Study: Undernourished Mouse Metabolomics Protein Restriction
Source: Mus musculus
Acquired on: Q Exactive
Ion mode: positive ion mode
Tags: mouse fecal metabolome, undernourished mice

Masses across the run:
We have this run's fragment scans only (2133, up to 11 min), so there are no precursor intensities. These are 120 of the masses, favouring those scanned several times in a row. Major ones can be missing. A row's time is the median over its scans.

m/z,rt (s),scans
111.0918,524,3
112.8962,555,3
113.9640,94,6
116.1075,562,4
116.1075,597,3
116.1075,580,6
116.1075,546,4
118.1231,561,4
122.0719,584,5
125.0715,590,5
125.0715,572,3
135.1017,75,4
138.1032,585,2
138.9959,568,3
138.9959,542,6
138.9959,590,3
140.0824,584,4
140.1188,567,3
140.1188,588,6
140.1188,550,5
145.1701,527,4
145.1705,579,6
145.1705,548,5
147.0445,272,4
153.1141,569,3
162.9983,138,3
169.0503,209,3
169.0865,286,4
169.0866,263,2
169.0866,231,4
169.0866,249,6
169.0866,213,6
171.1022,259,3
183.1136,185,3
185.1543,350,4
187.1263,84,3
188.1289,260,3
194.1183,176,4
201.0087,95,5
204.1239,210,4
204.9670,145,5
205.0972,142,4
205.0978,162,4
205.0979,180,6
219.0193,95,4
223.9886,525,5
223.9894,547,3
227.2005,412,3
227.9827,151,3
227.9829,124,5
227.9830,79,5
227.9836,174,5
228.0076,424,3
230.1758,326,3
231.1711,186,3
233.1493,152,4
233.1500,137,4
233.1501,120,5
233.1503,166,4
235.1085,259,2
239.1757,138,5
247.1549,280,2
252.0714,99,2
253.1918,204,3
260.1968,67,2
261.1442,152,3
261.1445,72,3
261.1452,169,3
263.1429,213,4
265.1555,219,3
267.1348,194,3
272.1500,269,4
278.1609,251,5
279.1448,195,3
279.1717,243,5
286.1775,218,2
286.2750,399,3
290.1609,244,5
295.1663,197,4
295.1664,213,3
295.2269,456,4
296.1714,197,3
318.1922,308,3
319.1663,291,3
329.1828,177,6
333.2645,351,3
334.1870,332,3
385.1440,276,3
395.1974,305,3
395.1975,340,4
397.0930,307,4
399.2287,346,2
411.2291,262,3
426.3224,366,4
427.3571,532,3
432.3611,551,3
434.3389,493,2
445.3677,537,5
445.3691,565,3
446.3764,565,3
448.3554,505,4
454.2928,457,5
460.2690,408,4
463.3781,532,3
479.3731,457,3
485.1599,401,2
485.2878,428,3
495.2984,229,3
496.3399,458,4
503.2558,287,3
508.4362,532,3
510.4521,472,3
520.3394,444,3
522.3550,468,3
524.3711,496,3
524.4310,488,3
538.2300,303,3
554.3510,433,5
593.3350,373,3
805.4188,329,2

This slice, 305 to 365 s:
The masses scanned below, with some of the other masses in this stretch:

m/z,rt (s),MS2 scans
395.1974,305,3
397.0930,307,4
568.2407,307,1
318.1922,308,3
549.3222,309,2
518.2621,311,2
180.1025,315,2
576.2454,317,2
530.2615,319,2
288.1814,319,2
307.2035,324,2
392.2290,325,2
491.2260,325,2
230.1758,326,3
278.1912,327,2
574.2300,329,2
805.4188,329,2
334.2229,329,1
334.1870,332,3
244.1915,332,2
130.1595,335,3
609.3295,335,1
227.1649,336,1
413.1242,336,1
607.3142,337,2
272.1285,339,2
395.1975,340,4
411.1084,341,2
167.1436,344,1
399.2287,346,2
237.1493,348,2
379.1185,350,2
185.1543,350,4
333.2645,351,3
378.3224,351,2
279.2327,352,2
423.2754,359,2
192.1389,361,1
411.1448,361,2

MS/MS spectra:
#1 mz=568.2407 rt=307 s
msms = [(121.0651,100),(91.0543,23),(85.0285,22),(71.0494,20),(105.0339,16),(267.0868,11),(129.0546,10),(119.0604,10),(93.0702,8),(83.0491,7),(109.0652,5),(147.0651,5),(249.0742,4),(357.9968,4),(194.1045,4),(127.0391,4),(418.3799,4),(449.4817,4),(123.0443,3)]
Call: Fragments: 267.0868 C13H15O6+, 121.0651 C8H9O+, 105.0339 C7H5O+, 91.0543 C7H7+, 85.0285 C4H5O2+, 71.0494 C4H7O+. Ion C27H38NO12+, likely [M+NH4]+ of C27H34O12; structure open.

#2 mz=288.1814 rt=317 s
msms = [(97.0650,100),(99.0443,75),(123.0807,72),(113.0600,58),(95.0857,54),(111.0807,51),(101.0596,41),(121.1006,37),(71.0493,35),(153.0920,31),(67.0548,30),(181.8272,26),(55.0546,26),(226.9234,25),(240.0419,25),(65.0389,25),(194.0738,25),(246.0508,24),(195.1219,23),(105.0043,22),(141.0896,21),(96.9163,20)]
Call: Peaks explained: 123.0807 C8H11O+, 99.0443 C5H7O2+, 97.0650 C6H9O+. Composition C14H26NO5+; not identified further.

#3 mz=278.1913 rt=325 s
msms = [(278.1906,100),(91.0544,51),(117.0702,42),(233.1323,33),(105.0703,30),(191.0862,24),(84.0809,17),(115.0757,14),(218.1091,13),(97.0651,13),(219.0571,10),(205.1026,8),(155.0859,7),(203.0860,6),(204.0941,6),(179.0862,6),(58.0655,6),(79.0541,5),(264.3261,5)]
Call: Mass differences fit C2H7N to 233.1323. Composition C20H24N+; not identified further. Likely class: Dibenzocycloheptenes. A better scan would help confirm this.

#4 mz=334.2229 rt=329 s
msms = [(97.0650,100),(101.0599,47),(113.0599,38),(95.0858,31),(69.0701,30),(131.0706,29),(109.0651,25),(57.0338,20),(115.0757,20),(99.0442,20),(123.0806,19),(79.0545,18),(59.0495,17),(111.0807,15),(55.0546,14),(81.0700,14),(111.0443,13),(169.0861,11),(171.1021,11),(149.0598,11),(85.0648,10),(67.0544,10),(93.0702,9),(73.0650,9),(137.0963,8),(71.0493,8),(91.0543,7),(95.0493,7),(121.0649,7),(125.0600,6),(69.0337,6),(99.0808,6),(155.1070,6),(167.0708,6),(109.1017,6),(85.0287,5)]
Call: Assigned product ions: 131.0706 C6H11O3+, 113.0599 C6H9O2+, 101.0599 C5H9O2+, 97.0650 C6H9O+, 95.0858 C7H11+, 69.0701 C5H9+. Ion C16H32NO6+, likely [M+NH4]+ of C16H28O6; structure open.

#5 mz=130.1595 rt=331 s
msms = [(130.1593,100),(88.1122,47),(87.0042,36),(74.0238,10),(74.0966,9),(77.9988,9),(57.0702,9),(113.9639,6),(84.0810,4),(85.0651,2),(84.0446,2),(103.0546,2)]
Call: Fragment formulas: 88.1122 C5H14N+, 74.0966 C4H12N+, 57.0702 C4H9+. Composition C8H20N+; not identified further. Likely class: Organonitrogen compounds.

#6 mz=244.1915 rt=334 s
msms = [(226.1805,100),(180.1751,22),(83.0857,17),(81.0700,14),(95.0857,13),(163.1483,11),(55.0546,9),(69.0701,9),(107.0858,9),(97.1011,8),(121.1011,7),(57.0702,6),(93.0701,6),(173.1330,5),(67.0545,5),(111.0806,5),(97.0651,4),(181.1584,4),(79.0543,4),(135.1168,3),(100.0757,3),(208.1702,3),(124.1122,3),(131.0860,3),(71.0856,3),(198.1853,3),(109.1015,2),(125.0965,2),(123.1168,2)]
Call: Peaks explained: 226.1805 C13H24NO2+, 180.1751 C12H22N+, 83.0857 C6H11+. Ion C13H26NO3+, likely [M+H]+ of C13H25NO3; structure open. Likely class: Fatty Acyls.
Structure candidates for C13H25NO3 [M+H]+, most likely first:
0.21 13-amino-13-oxotridecanoic acid, NC(=O)CCCCCCCCCCCC(=O)O (in silico)
0.79 not listed

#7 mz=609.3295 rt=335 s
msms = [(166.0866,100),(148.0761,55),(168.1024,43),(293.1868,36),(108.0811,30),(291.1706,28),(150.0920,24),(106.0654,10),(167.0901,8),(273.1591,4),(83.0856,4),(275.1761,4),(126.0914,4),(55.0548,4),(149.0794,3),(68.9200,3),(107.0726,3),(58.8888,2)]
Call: Assigned ions: 293.1868 C16H25N2O3+, 291.1706 C16H23N2O3+, 168.1024 C9H14NO2+, 166.0866 C9H12NO2+, 148.0761 C9H10NO+, 108.0811 C7H10N+. Composition C33H45N4O7+; not identified further. Likely class: Tetrapyrroles and derivatives.

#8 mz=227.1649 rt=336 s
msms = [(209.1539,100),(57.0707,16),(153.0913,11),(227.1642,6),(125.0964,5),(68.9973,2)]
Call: Peaks explained: 209.1539 C13H21O2+, 153.0913 C9H13O2+, 57.0707 C4H9+. Composition C13H23O3+; not identified further.

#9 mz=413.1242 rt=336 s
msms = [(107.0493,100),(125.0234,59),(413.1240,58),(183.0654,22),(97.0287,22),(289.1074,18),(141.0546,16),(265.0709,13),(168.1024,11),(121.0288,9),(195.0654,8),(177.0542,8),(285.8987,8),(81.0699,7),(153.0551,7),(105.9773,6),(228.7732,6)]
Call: Assigned ions: 289.1074 C16H17O5+, 183.0654 C9H11O4+, 141.0546 C7H9O3+, 125.0234 C6H5O3+, 107.0493 C7H7O+, 97.0287 C5H5O2+. Ion C22H21O8+, likely [M+H]+ of C22H20O8; structure open.

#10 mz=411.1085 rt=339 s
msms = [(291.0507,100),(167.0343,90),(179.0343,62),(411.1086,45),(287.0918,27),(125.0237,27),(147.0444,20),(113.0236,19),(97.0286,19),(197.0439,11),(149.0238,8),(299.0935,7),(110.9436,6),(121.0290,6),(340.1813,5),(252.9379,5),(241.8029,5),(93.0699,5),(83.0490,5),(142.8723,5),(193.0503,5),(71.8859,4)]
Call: Ion C22H19O8+, likely [M+H]+ of C22H18O8; structure open.

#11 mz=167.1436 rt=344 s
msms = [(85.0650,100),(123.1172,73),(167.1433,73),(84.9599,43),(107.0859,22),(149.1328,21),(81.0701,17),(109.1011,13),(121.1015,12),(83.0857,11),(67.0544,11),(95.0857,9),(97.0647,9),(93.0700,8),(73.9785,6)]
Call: Assigned product ions: 123.1172 C9H15+, 85.0650 C5H9O+. Composition C11H19O+; not identified further.

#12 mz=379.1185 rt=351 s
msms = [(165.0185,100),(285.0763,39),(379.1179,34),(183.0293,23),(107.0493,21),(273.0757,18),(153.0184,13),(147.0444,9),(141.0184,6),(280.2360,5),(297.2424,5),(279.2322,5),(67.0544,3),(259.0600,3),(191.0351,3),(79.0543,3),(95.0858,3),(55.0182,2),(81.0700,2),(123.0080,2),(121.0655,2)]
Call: Assigned product ions: 285.0763 C16H13O5+, 273.0757 C15H13O5+, 183.0293 C8H7O5+, 165.0185 C8H5O4+, 153.0184 C7H5O4+, 107.0493 C7H7O+. Ion C22H19O6+, likely [M+H]+ of C22H18O6; structure open. Likely class: Diarylheptanoids.
Structure candidates for C22H18O6 [M+H]+, most likely first:
0.16 Phelligrin A, O=C1CC(c2ccc(O)cc2)Oc2cc(O)c(Cc3ccccc3O)c(O)c21
0.05 O=C1CC(c2ccc(O)cc2)Oc2c(Cc3ccc(O)cc3)c(O)cc(O)c21
0.04 O=C1CC(c2ccc(O)cc2)Oc2c(Cc3ccccc3O)c(O)cc(O)c21 (in silico)
0.75 not listed

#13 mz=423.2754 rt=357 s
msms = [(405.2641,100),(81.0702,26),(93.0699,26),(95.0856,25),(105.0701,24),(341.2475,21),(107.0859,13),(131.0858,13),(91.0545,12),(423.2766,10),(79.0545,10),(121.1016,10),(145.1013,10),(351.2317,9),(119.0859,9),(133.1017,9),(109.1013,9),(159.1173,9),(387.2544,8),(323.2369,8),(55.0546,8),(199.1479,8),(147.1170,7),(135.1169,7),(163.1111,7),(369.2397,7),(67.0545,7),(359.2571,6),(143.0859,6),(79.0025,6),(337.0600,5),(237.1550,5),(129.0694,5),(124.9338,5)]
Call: Peaks explained: 405.2641 C24H37O5+, 93.0699 C7H9+, 81.0702 C6H9+. Ion C24H39O6+, likely [M+H]+ of C24H38O6; structure open.

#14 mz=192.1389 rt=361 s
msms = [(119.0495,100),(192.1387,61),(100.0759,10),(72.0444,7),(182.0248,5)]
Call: Assigned product ions: 119.0495 C8H7O+, 100.0759 C5H10NO+, 72.0444 C3H6NO+. Best structure, with high confidence: DEET, CCN(CC)C(=O)c1cccc(C)c1 (C12H17NO, [M+H]+). Likely class: Benzene and substituted derivatives.
Structure candidates for C12H17NO [M+H]+, most likely first:
0.93 DEET, CCN(CC)C(=O)c1cccc(C)c1
0.07 not listed

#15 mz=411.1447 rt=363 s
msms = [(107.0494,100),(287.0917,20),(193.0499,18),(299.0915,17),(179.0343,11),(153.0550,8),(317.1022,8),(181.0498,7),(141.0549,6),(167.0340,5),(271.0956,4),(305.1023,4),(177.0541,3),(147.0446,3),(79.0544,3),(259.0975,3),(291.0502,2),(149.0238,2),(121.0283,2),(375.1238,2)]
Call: Fragment formulas: 299.0915 C17H15O5+, 287.0917 C16H15O5+, 193.0499 C10H9O4+, 179.0343 C9H7O4+, 153.0550 C8H9O3+, 107.0494 C7H7O+. Ion C23H23O7+, likely [M+H]+ of C23H22O7; structure open. Likely class: Diarylheptanoids.

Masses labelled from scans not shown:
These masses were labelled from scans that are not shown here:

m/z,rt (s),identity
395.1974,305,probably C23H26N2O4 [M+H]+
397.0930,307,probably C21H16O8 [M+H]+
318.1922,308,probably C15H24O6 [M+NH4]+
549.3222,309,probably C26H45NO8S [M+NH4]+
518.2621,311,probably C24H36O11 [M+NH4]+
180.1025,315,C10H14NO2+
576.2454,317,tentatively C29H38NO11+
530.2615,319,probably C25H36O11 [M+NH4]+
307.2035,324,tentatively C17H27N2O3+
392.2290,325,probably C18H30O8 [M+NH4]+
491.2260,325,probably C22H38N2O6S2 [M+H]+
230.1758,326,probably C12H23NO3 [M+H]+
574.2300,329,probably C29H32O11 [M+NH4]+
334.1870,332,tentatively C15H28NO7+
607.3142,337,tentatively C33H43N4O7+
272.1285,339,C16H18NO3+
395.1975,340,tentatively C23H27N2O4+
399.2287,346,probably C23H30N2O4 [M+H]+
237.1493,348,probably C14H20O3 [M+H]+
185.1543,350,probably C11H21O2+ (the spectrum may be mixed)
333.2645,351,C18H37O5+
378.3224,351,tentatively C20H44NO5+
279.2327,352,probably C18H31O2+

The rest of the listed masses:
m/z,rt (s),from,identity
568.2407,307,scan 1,probably C27H34O12 [M+NH4]+
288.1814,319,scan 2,C14H26NO5+
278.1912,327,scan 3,probably C20H24N+
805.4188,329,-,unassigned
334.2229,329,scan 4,probably C16H28O6 [M+NH4]+
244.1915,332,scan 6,probably C13H25NO3 [M+H]+
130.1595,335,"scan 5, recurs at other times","C8H20N+ (perhaps background, or a peak's tail)"
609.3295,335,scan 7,C33H45N4O7+
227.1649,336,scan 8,C13H23O3+
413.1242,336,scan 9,probably C22H20O8 [M+H]+
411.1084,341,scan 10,probably C22H18O8 [M+H]+
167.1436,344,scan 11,C11H19O+
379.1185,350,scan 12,probably C22H18O6 [M+H]+
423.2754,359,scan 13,probably C24H38O6 [M+H]+
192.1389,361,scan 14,"DEET, C12H17NO [M+H]+"
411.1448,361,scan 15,probably C23H22O7 [M+H]+